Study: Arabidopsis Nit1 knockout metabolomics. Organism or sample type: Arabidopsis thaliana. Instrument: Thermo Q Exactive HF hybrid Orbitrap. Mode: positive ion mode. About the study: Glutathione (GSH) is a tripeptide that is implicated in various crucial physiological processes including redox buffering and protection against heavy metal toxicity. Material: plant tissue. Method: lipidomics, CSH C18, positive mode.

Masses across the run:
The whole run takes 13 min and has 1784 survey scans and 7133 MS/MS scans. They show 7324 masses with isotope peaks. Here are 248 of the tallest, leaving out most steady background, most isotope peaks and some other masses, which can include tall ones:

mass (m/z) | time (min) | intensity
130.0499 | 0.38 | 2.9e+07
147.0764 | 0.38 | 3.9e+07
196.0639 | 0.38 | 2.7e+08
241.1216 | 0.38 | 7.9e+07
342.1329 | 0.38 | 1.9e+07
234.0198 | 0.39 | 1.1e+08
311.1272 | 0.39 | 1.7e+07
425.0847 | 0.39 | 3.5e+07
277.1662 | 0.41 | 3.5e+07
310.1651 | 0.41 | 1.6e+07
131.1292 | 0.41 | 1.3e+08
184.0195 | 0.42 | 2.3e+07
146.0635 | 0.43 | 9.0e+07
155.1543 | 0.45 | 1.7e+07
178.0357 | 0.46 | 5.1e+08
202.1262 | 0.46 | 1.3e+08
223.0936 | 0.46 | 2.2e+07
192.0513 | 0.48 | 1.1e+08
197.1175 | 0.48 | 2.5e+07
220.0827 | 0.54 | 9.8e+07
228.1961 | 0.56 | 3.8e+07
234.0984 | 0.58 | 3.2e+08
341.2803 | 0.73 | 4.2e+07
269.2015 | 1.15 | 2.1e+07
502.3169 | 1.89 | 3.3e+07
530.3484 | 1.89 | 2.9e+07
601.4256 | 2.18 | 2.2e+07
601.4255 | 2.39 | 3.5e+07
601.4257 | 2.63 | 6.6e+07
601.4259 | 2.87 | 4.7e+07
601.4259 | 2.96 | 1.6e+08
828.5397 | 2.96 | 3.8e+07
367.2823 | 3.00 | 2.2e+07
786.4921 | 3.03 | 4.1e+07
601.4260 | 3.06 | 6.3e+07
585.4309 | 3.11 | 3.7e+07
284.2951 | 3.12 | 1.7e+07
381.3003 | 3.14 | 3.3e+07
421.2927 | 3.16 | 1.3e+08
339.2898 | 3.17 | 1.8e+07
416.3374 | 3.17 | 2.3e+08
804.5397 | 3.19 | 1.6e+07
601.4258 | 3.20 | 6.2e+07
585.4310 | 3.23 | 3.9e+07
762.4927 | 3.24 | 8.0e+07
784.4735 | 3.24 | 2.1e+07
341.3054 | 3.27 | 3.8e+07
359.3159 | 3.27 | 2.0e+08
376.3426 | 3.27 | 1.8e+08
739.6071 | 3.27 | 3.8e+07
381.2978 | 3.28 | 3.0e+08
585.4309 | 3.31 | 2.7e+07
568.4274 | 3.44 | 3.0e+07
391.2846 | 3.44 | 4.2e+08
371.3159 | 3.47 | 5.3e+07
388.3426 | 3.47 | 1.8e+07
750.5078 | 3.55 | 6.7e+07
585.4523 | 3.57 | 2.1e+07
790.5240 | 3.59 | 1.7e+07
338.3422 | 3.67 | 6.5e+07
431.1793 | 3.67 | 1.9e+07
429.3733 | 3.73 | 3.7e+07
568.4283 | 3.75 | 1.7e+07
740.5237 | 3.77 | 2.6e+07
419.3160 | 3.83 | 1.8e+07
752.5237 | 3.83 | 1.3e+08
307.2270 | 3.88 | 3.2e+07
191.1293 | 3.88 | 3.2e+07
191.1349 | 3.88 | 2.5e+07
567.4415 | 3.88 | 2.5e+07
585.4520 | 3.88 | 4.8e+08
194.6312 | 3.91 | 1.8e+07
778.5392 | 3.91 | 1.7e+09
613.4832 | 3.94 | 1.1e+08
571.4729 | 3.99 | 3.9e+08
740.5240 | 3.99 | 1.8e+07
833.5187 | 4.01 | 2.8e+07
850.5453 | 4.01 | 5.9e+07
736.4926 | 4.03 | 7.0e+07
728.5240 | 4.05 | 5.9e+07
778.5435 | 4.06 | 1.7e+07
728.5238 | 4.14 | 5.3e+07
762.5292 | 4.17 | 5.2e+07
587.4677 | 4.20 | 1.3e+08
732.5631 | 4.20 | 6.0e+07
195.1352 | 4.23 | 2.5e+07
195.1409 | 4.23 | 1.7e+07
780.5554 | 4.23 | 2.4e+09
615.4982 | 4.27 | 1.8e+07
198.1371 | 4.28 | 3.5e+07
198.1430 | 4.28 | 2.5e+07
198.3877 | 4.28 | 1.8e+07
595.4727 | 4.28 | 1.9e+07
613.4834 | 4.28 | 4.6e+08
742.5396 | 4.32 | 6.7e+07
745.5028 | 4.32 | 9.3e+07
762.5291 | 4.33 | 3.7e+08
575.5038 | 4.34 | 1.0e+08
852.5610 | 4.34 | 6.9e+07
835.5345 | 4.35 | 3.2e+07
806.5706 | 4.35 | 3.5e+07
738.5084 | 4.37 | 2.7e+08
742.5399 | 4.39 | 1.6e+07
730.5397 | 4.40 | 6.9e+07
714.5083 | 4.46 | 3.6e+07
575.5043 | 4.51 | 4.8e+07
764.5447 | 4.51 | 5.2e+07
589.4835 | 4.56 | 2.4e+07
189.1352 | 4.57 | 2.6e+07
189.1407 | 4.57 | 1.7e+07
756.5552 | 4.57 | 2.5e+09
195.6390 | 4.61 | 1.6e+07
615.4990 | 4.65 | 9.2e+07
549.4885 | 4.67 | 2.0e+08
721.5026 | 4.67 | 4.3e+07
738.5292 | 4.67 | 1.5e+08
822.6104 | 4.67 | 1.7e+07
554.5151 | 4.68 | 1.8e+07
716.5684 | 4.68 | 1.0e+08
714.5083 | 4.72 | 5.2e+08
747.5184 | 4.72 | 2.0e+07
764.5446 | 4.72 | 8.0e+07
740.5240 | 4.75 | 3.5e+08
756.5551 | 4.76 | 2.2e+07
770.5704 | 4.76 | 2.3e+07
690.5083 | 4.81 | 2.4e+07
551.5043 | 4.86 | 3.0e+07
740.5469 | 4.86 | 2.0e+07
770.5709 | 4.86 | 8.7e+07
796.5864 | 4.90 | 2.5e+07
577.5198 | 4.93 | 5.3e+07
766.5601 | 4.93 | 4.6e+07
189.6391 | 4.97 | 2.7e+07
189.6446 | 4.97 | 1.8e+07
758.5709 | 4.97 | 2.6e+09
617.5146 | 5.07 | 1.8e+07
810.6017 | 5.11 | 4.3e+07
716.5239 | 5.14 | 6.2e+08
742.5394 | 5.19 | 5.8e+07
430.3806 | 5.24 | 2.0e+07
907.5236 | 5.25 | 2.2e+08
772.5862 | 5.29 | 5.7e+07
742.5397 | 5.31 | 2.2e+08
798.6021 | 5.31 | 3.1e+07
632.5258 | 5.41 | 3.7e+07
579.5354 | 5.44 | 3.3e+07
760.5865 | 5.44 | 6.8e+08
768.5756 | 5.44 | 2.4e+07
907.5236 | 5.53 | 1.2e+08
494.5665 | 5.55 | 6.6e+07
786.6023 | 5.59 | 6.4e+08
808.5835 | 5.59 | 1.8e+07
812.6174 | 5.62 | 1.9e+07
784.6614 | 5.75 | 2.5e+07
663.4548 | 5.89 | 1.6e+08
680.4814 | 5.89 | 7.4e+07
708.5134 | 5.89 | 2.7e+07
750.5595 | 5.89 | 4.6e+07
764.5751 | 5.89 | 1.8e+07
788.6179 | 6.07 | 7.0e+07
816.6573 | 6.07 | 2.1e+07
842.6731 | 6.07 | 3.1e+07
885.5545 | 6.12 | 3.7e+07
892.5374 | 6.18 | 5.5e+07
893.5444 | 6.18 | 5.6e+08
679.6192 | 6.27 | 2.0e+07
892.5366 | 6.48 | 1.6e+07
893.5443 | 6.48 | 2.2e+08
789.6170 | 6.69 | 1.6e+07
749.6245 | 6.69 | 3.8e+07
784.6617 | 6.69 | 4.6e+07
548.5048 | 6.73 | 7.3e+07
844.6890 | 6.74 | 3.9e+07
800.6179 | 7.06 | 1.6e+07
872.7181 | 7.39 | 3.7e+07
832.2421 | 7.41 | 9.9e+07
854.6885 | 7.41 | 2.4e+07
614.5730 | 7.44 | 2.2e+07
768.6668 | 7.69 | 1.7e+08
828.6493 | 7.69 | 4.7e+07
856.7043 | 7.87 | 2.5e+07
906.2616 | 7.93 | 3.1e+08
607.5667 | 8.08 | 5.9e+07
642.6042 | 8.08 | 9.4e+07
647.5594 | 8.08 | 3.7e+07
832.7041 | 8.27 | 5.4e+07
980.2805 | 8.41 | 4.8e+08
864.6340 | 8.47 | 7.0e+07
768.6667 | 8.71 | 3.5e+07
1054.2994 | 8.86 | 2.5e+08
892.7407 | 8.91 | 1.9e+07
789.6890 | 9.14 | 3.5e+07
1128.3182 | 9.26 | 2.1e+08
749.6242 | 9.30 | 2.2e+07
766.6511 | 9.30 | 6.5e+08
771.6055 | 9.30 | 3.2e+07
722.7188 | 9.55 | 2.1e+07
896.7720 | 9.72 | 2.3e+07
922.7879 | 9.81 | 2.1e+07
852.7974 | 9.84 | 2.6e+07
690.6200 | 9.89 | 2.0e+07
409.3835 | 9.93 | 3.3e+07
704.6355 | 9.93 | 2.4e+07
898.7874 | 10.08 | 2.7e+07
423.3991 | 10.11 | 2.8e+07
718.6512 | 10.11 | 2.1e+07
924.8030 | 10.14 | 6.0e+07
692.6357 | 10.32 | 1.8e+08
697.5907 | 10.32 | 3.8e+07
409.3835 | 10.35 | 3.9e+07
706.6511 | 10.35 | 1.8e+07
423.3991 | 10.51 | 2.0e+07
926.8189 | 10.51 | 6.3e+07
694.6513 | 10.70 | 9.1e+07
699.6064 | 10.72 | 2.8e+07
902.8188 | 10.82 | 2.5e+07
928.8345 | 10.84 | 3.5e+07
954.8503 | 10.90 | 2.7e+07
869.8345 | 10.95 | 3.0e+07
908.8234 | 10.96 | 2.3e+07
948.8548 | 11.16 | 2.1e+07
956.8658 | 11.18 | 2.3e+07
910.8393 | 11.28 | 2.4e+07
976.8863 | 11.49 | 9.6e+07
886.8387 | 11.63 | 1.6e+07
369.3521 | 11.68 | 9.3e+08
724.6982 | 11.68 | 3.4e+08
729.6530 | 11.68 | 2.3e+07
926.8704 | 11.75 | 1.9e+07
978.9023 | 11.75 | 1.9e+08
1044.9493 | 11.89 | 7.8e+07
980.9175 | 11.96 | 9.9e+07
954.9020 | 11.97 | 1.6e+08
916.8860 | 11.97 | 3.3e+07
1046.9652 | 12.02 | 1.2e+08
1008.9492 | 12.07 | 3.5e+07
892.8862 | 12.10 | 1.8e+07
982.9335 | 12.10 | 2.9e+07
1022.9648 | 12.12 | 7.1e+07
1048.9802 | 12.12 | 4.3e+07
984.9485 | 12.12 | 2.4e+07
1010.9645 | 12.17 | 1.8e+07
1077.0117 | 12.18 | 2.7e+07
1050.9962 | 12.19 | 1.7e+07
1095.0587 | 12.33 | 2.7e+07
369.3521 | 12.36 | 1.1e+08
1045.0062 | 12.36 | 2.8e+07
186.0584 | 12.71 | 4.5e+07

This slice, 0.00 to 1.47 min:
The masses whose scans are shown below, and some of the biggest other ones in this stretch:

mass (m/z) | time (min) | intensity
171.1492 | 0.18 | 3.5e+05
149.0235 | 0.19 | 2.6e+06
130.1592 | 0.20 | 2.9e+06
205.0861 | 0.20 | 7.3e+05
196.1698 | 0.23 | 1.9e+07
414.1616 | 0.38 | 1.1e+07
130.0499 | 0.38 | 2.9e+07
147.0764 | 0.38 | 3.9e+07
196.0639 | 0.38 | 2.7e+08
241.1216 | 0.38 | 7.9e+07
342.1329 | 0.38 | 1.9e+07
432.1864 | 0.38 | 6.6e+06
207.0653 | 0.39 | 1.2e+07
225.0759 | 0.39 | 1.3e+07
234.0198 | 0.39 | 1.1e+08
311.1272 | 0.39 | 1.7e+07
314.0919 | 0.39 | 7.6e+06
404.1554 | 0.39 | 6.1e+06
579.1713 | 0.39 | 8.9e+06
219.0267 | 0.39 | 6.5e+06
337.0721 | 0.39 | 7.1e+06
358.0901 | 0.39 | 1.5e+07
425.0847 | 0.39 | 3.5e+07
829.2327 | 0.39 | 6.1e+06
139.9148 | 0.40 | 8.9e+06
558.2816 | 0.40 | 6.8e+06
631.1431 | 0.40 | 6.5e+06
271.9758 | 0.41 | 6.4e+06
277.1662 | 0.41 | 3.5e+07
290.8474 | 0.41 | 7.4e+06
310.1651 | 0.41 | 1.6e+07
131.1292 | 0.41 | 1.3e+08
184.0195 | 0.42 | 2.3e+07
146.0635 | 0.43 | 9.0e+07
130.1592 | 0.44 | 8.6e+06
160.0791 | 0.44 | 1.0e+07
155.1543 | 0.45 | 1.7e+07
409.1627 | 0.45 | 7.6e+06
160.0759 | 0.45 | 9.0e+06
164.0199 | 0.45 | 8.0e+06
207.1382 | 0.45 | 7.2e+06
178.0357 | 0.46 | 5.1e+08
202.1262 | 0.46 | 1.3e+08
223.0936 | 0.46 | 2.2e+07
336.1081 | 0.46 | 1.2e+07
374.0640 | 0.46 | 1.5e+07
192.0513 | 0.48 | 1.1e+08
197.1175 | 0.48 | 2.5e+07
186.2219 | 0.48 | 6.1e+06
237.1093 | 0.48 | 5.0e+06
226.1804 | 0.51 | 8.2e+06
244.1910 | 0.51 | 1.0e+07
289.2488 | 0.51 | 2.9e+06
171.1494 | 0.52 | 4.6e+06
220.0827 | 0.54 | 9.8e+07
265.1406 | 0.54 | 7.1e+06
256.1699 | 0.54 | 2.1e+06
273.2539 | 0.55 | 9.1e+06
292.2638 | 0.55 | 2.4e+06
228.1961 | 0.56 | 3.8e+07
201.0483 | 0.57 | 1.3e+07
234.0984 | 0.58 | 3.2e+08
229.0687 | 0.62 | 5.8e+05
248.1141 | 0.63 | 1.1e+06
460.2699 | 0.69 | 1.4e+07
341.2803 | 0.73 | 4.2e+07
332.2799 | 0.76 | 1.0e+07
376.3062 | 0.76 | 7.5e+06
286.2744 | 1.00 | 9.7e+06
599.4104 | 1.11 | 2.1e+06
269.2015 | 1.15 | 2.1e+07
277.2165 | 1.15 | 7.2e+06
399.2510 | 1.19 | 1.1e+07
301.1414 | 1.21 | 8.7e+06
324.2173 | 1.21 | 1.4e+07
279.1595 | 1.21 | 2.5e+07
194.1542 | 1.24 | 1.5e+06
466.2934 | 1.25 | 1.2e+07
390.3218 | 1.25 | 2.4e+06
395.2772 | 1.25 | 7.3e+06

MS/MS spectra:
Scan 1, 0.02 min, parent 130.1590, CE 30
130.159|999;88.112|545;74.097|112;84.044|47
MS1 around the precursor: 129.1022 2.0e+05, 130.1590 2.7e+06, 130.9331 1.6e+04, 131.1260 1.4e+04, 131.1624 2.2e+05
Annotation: The ion is C8H20N+. (p = 1.00).
Annotated peaks: 74.097: C4H12N+ (C4H8 lost); 88.112: C5H14N+ (C3H6 lost); 130.159: C8H20N+ precursor

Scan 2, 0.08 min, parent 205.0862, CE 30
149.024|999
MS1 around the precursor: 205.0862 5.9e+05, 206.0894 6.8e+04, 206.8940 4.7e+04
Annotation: The ion is C12H13O3+. (p = 1.00).
Annotated peaks: 149.024: C8H5O3+ (C4H8 lost)

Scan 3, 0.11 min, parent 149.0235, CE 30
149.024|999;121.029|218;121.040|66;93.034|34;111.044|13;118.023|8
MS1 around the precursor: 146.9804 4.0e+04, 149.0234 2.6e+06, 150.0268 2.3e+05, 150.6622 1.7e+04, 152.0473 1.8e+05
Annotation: The ion is C8H5O3+. (p = 1.00).
Annotated peaks: 93.034: C6H5O+ (C2O2 lost); 121.029: C7H5O2+ (CO lost); 149.024: C8H5O3+ precursor

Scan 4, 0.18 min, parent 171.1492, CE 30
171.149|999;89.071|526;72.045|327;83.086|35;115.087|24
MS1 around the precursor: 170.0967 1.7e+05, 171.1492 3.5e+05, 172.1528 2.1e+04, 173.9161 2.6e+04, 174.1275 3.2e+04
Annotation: C9H19N2O+; most likely C9H18N2O as [M+H]+. No structure assigned. (p = 0.90).
Annotated peaks: 72.045: C3H6NO+ (C6H13N lost); 83.086: C6H11+ (C3H8N2O lost); 89.071: C3H9N2O+ (C6H10 lost); 115.087: C5H11N2O+ (C4H8 lost); 171.149: C9H19N2O+ precursor
Ranked candidates for C9H18N2O [M+H]+: 3-Cyclohexyl-1,1-dimethylurea, CN(C)C(=O)NC1CCCCC1 0.28; something else 0.72

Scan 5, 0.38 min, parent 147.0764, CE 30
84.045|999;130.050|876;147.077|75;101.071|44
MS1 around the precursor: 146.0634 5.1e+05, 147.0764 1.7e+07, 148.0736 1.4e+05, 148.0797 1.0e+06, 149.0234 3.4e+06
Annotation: Best structure, with high confidence: Glutamine, NC(=O)CCC(N)C(=O)O (C5H10N2O3, [M+H]+). (p = 0.91). Likely class: Carboxylic acids and derivatives.
Annotated peaks: 84.045: C4H6NO+ (CH5NO2 lost); 101.071: C4H9N2O+ (CH2O2 lost); 130.050: C5H8NO3+ (NH3 lost); 147.077: C5H11N2O3+ precursor
Ranked candidates for C5H10N2O3 [M+H]+: Glutamine, NC(=O)CCC(N)C(=O)O 0.91; something else 0.09

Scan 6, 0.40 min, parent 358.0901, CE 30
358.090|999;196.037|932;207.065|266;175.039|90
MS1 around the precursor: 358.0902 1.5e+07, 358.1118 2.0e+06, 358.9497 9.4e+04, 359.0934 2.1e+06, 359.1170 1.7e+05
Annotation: The ion is C16H17NNaO7+. Another ion of the same compound would help confirm this. (p = 0.98).
Annotated peaks: 175.039: C10H7O3+; 196.037: C10H7NNaO2+; 207.065: C11H11O4+; 358.090: C16H17NNaO7+ precursor

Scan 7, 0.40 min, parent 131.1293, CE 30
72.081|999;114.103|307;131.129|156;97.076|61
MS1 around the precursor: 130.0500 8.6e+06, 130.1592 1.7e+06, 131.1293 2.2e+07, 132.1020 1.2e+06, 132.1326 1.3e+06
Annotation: Best structure, with high confidence: Agmatine, N=C(N)NCCCCN (C5H14N4, [M+H]+). (p = 0.93).
Annotated peaks: 72.081: C4H10N+ (piece *CCCCN); 114.103: C5H12N3+ (NH3 lost); 131.129: C5H15N4+ precursor
Ranked candidates for C5H14N4 [M+H]+: Agmatine, N=C(N)NCCCCN 0.93; something else 0.07

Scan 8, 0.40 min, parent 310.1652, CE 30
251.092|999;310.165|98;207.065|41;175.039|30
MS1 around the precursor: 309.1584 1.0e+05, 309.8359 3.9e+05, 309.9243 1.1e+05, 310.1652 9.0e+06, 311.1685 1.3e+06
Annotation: Best structure, with high confidence: Sinapine, COc1cc(C=CC(=O)OCC[N+](C)(C)C)cc(OC)c1O (C16H24NO5, [M]+). (p = 0.94). Likely class: Cinnamic acids and derivatives.
Annotated peaks: 207.065: C11H11O4+ (piece *C(=O)C=Cc1cc(OC)c(O)c(OC)c1); 251.092: C13H15O5+ (piece *CCOC(=O)C=Cc1cc(OC)c(O)c(OC)c1); 310.165: C16H24NO5+ precursor
Ranked candidates for C16H24NO5 [M]+: Sinapine, COc1cc(C=CC(=O)OCC[N+](C)(C)C)cc(OC)c1O 0.94; something else 0.06

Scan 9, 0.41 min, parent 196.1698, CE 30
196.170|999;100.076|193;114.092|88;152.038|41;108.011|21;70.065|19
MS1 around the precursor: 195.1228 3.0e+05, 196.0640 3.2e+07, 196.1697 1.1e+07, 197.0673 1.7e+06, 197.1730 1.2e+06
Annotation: The ion is C12H22NO+. (p = 0.97).
Annotated peaks: 70.065: C4H8N+; 100.076: C5H10NO+ (C7H12 lost); 114.092: C6H12NO+ (C6H10 lost); 196.170: C12H22NO+ precursor

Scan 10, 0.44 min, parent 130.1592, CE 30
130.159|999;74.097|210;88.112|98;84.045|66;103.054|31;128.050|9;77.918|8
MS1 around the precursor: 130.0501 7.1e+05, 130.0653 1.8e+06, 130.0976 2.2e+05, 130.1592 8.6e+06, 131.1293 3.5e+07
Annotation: The ion is C8H20N+. Possibly formed in the source. (p = 1.00).
Annotated peaks: 74.097: C4H12N+ (C4H8 lost); 88.112: C5H14N+ (C3H6 lost); 130.159: C8H20N+ precursor

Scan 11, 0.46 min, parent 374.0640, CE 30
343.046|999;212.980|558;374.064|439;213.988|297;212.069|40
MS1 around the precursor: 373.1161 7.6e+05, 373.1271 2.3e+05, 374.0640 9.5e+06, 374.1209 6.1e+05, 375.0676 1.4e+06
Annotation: The ion is C16H17KNO7+. Another ion of the same compound would help confirm this. (p = 0.98).
Annotated peaks: 212.980: C6H6KO6+; 343.046: C15H14KNO6+•; 374.064: C16H17KNO7+ precursor

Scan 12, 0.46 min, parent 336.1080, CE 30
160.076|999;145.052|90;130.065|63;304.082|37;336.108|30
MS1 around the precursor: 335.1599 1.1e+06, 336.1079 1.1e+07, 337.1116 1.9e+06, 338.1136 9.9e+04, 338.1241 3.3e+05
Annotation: Tentatively COn1cc(CC2(O)C(=O)OC3C(O)COC32O)c2ccccc21 or a related isomer (C16H17NO7, [M+H]+). (p = 0.55).
Annotated peaks: 130.065: C9H8N+; 160.076: C10H10NO+; 336.108: C16H18NO7+ precursor

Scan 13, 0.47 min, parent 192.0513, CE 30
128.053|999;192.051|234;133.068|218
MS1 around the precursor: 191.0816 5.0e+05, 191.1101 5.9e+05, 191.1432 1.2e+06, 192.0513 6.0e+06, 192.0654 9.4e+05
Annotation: The ion is C7H14NOS2+. (p = 1.00).
Annotated peaks: 128.053: C6H10NS+ (CH4OS lost); 133.068: C6H13OS+ (CHNS lost); 192.051: C7H14NOS2+ precursor

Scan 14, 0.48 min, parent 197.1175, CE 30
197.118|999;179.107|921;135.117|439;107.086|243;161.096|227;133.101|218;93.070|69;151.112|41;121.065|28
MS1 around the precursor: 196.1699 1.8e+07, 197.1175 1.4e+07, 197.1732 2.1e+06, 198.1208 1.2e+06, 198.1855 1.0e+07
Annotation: [M+H]+ of Loliolide (C11H16O3); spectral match. CC1(C)CC(O)CC2(C)OC(=O)C=C12.
Annotated peaks: 93.070: C7H9+; 107.086: C8H11+ (C3H6O3 lost); 121.065: C8H9O+ (C3H8O2 lost); 133.101: C10H13+ (CH2O2 + H2O lost); 135.117: C10H15+ (CH2O3 lost); 151.112: C10H15O+ (CH2O2 lost); 161.096: C11H13O+ (2 H2O lost); 179.107: C11H15O2+ (H2O lost); 197.118: C11H17O3+ precursor

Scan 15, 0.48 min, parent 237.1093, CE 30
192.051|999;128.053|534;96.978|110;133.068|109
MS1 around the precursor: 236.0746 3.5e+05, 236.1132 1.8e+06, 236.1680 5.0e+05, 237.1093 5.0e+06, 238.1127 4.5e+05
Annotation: The ion is C9H21N2OS2+. Another ion of the same compound would help confirm this. (p = 0.92).
Annotated peaks: 96.978: CH5OS2+; 128.053: C6H10NS+; 133.068: C6H13OS+; 192.051: C7H14NOS2+ (C2H7N lost)

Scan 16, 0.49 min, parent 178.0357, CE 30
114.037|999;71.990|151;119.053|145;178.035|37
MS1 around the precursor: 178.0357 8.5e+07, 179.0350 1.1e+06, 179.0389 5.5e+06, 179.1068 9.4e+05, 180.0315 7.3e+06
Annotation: The ion is C6H12NOS2+. Possibly formed in the source. (p = 1.00).
Annotated peaks: 71.990: C2H2NS+; 114.037: C5H8NS+ (CH4OS lost); 119.053: C5H11OS+ (CHNS lost); 178.035: C6H12NOS2+ precursor

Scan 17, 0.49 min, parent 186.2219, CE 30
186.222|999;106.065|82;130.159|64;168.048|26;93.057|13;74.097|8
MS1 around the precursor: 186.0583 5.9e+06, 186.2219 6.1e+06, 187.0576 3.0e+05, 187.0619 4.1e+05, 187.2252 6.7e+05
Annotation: The ion is C12H28N+. The spectrum may be mixed.

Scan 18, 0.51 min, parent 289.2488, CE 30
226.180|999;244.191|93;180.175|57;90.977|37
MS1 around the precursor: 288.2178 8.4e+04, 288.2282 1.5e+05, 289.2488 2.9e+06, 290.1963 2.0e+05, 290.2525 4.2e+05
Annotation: Best ion formula, uncertain: C15H33N2O3+. (p = 0.61).
Annotated peaks: 180.175: C12H22N+; 226.180: C13H24NO2+; 244.191: C13H26NO3+ (C2H7N lost)

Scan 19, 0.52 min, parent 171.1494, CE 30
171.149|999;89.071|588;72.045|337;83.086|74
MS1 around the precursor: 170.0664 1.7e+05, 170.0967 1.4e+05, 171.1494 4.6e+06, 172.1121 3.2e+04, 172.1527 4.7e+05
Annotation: C9H19N2O+; most likely C9H18N2O as [M+H]+. No structure assigned. (p = 0.90).
Annotated peaks: 72.045: C3H6NO+ (C6H13N lost); 83.086: C6H11+ (C3H8N2O lost); 89.071: C3H9N2O+ (C6H10 lost); 171.149: C9H19N2O+ precursor
Ranked candidates for C9H18N2O [M+H]+: 3-Cyclohexyl-1,1-dimethylurea, CN(C)C(=O)NC1CCCCC1 0.28; something else 0.72

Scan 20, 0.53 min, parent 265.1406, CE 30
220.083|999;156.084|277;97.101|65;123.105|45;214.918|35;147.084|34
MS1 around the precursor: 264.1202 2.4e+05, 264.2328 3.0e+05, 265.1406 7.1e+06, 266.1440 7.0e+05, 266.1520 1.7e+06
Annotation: Best ion formula, uncertain: C11H25N2OS2+. Another ion of the same compound would help confirm this. (p = 0.69).
Annotated peaks: 97.101: C7H13+; 156.084: C8H14NS+; 220.083: C9H18NOS2+ (C2H7N lost)

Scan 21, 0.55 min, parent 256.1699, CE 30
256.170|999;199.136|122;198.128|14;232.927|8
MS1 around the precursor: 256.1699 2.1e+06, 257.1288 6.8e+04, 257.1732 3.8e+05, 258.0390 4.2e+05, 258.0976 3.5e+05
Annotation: The ion is C17H22NO+. (p = 0.99).
Annotated peaks: 198.128: C14H16N+ (C3H6O lost); 199.136: C14H17N+•; 256.170: C17H22NO+ precursor

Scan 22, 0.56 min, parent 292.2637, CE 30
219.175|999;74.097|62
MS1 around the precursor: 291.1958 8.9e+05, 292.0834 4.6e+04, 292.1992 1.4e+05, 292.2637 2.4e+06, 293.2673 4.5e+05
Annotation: The ion is C19H34NO+. (p = 1.00).
Annotated peaks: 74.097: C4H12N+; 219.175: C15H23O+ (C4H11N lost)

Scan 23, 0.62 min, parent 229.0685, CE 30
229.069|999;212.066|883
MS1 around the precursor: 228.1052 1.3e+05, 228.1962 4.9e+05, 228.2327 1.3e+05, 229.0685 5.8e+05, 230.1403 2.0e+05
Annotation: C14H13OS+; most likely C14H12OS as [M+H]+. No structure assigned. (p = 0.77).
Annotated peaks: 212.066: C14H12S+•; 229.069: C14H13OS+ precursor
Ranked candidates for C14H12OS [M+H]+: 2,8-dimethyldibenzothiophene 5-oxide, Cc1ccc2c(c1)-c1cc(C)ccc1S2=O 0.17; 2-methyl-9H-thioxanthene 10-oxide, Cc1ccc2c(c1)Cc1ccccc1S2=O 0.05; 2-methylsulfinyl-9H-fluorene, CS(=O)c1ccc2c(c1)Cc1ccccc1-2 0.03; 3,7-dimethyldibenzothiophene 5-oxide, Cc1ccc2c(c1)S(=O)c1cc(C)ccc1-2 0.03; something else 0.72

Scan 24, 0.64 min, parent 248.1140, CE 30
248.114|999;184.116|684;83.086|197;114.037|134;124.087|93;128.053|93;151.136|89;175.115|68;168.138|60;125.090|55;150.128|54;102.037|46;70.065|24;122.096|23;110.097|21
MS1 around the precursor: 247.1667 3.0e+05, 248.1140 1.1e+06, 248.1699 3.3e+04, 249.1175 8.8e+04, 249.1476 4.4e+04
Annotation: Likely 1-isothiocyanato-9-(methylsulfinyl)nonane, C[S+]([O-])CCCCCCCCCN=C=S (C11H21NOS2, [M+H]+). (p = 0.71).
Annotated peaks: 83.086: C6H11+; 102.037: C4H8NS+ (piece *CCCN=C=S); 114.037: C5H8NS+ (piece *CCCCN=C=S); 128.053: C6H10NS+ (piece *CCCCCN=C=S); 150.128: C10H16N+; 168.138: C10H18NO+ (CH4S2 lost); 175.115: C9H19OS+ (piece *CCCCCCCC[S+](C)[O-]); 184.116: C10H18NS+ (piece *CCCCCCCCCN=C=S); 248.114: C11H22NOS2+ precursor
Ranked candidates for C11H21NOS2 [M+H]+: 1-isothiocyanato-9-(methylsulfinyl)nonane, C[S+]([O-])CCCCCCCCCN=C=S 0.71; something else 0.29

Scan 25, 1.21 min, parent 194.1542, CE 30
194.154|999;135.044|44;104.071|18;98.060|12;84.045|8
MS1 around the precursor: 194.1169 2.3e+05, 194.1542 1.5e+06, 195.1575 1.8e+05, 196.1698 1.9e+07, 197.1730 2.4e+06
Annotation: Best ion formula, uncertain: C12H20NO+. The call may need more than this one scan.

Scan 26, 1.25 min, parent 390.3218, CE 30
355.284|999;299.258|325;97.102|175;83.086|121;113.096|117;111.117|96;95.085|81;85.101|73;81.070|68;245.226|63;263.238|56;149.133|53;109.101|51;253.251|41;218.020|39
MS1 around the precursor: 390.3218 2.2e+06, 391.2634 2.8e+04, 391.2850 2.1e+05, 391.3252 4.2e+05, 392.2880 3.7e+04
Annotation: Probably MG 18:1;O, C21H40O5, as [M+NH4]+. (p = 0.72).
Annotated peaks: 81.070: C6H9+; 83.086: C6H11+; 85.101: C6H13+; 95.085: C7H11+; 97.102: C7H13+; 109.101: C8H13+; 111.117: C8H15+; 113.096: C7H13O+; 149.133: C11H17+; 245.226: C18H29+; 263.238: C18H31O+; 299.258: C18H35O3+ (C3H9NO2 lost); 355.284: C21H39O4+ (H2O + NH3 lost)

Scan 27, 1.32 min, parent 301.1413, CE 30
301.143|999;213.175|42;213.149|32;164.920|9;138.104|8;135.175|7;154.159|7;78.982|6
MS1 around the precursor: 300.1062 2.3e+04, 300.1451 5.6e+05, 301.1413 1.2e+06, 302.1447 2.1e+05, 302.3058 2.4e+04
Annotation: The ion is C16H22NaO4+. Another ion of the same compound would help confirm this.

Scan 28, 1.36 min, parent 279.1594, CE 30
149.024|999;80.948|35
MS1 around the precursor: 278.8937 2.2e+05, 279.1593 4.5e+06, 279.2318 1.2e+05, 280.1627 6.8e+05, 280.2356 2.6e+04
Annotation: Tentatively Dibutyl phthalate, CCCCOC(=O)c1ccccc1C(=O)OCCCC or a related isomer (C16H22O4, [M+H]+). (p = 0.52). Likely class: Benzene and substituted derivatives.
Annotated peaks: 149.024: C8H5O3+
Ranked candidates for C16H22O4 [M+H]+: Dibutyl phthalate, CCCCOC(=O)c1ccccc1C(=O)OCCCC 0.48; something else 0.52

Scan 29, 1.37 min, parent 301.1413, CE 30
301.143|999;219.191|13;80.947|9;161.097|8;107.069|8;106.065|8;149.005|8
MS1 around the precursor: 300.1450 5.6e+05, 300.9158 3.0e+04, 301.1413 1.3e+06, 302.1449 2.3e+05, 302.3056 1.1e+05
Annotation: The ion is C16H22NaO4+. Another ion of the same compound would help confirm this.

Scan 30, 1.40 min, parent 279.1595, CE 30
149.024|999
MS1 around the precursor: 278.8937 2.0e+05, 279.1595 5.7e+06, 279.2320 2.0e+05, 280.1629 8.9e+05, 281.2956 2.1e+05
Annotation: Tentatively Dibutyl phthalate, CCCCOC(=O)c1ccccc1C(=O)OCCCC or a related isomer (C16H22O4, [M+H]+). (p = 0.61).
Annotated peaks: 149.024: C8H5O3+
Ranked candidates for C16H22O4 [M+H]+: Dibutyl phthalate, CCCCOC(=O)c1ccccc1C(=O)OCCCC 0.47; Diisobutyl phthalate, CC(C)COC(=O)c1ccccc1C(=O)OCC(C)C 0.05; Octyl hydrogen phthalate, CCCCCCCCOC(=O)c1ccccc1C(=O)O 0.04; something else 0.44

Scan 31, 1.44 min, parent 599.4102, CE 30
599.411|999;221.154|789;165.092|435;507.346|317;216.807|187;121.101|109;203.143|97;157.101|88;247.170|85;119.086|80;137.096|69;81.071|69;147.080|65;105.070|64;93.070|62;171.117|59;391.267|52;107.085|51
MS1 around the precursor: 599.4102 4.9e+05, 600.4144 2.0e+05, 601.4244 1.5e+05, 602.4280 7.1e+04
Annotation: Best ion formula, uncertain: C40H55O4+. (p = 0.81).
Annotated peaks: 81.071: C6H9+; 93.070: C7H9+; 105.070: C8H9+; 107.085: C8H11+; 119.086: C9H11+; 137.096: C9H13O+; 147.080: C10H11O+; 157.101: C12H13+; 165.092: C10H13O2+; 171.117: C13H15+; 203.143: C14H19O+; 221.154: C14H21O2+; 247.170: C16H23O2+; 599.411: C40H55O4+ precursor

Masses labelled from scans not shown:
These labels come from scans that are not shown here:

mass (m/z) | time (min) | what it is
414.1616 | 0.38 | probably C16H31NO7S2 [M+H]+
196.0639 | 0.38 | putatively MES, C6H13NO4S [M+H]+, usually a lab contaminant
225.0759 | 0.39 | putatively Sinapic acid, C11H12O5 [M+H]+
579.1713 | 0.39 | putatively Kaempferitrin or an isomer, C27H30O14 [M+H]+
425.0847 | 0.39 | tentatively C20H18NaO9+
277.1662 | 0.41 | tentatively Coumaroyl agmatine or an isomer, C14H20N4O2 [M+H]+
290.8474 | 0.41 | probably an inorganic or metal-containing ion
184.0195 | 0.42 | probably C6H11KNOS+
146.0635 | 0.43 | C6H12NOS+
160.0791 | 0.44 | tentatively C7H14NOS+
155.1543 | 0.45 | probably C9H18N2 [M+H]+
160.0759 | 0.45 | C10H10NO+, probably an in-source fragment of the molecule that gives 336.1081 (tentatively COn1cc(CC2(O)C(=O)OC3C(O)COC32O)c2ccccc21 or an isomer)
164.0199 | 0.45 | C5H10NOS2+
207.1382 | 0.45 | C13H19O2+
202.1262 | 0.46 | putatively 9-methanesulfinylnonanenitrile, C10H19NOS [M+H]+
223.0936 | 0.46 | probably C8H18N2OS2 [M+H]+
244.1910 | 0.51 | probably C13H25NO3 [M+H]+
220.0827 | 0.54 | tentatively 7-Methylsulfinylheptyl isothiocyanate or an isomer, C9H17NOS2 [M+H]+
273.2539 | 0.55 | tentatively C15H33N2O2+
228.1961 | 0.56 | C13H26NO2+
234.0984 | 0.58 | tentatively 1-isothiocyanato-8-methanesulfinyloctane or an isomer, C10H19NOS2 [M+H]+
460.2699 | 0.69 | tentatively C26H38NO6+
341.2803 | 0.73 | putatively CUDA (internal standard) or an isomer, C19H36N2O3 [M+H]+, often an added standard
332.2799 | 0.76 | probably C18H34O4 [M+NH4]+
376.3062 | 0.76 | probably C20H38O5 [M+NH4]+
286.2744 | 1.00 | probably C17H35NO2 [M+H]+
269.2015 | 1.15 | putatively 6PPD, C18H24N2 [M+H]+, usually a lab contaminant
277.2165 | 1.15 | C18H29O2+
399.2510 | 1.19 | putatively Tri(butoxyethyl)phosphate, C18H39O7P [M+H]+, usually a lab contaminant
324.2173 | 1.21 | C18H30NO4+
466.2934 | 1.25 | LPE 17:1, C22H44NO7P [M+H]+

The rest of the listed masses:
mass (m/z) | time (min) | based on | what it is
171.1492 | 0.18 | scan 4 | probably C9H18N2O [M+H]+
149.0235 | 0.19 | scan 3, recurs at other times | C8H5O3+ (perhaps background, or a peak's tail)
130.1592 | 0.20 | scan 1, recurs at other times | C8H20N+ (perhaps background, or a peak's tail)
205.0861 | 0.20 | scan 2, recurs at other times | C12H13O3+ (perhaps background, or a peak's tail)
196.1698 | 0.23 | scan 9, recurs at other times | C12H22NO+ (perhaps background, or a peak's tail)
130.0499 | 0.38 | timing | probably [M+H-NH3]+ of the molecule that gives 147.0764 (Glutamine)
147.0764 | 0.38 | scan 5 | Glutamine, C5H10N2O3 [M+H]+
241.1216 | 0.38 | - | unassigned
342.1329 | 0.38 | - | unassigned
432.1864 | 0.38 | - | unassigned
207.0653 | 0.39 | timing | probably [M+H-H2O]+ of the molecule that gives 225.0759 (putatively Sinapic acid)
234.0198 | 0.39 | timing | probably [M+K]+ of the molecule that gives 196.0639 (putatively MES), usually a lab contaminant
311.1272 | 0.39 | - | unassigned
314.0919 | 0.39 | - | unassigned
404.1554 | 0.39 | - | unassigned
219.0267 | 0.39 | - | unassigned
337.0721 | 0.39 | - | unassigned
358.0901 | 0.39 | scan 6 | probably C16H17NNaO7+
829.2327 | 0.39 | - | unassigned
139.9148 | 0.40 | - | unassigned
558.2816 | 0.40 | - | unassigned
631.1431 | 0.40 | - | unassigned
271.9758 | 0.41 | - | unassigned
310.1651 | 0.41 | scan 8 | Sinapine, C16H24NO5 [M]+
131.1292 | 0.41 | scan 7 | Agmatine, C5H14N4 [M+H]+
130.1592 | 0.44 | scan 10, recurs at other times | C8H20N+ (perhaps background, or a peak's tail)
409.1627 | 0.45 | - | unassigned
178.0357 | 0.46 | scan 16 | C6H12NOS2+
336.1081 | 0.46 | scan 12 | tentatively COn1cc(CC2(O)C(=O)OC3C(O)COC32O)c2ccccc21 or an isomer, C16H17NO7 [M+H]+
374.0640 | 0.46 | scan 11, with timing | probably [M+K]+ of the molecule that gives 336.1081 (tentatively COn1cc(CC2(O)C(=O)OC3C(O)COC32O)c2ccccc21 or an isomer)
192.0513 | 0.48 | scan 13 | C7H14NOS2+
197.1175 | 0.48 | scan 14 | putatively Loliolide, C11H16O3 [M+H]+
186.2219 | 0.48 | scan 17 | probably C12H28N+ (the spectrum may be mixed)
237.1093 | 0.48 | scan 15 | probably C9H21N2OS2+
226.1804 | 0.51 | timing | probably [M+H-H2O]+ of the molecule that gives 244.1910 (C13H25NO3)
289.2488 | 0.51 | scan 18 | tentatively C15H33N2O3+
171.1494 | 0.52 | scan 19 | probably C9H18N2O [M+H]+
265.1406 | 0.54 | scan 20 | tentatively C11H25N2OS2+
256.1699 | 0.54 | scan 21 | C17H22NO+
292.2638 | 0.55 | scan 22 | C19H34NO+
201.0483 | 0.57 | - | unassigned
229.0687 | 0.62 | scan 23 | probably C14H12OS [M+H]+
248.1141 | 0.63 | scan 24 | likely 1-isothiocyanato-9-(methylsulfinyl)nonane, C11H21NOS2 [M+H]+
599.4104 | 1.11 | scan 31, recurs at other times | tentatively C40H55O4+ (perhaps background, or a peak's tail)
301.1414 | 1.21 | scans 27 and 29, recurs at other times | probably C16H22NaO4+ (perhaps background, or a peak's tail)
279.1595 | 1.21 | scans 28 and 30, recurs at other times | tentatively Dibutyl phthalate or an isomer, C16H22O4 [M+H]+, usually a lab contaminant (perhaps background, or a peak's tail)
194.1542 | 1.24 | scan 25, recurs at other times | tentatively C12H20NO+ (perhaps background, or a peak's tail)
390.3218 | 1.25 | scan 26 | likely MG 18:1;O, C21H40O5 [M+NH4]+
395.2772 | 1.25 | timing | probably [M+Na]+ of the molecule that gives 390.3218 (likely MG 18:1;O)

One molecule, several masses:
- At 0.38 min, 2 masses probably come from one molecule, Glutamine (C5H10N2O3): 147.0764 [M+H]+ and 130.0499 [M+H-NH3]+.
- At 0.38 min, 2 masses probably come from one molecule, putatively MES (C6H13NO4S), usually a lab contaminant: 196.0639 [M+H]+ and 234.0198 [M+K]+.
- At 0.39 min, 2 masses probably come from one molecule, putatively Sinapic acid (C11H12O5): 225.0759 [M+H]+ and 207.0653 [M+H-H2O]+.
- At 0.46 min, 3 masses probably come from one molecule, tentatively COn1cc(CC2(O)C(=O)OC3C(O)COC32O)c2ccccc21 or an isomer (C16H17NO7): 336.1081 [M+H]+, 374.0640 [M+K]+ and 160.0759 fragment.
- At 0.51 min, 2 masses probably come from one molecule, C13H25NO3: 244.1910 [M+H]+ and 226.1804 [M+H-H2O]+.
- At 1.25 min, 2 masses probably come from one molecule, likely MG 18:1;O (C21H40O5): 390.3218 [M+NH4]+ and 395.2772 [M+Na]+.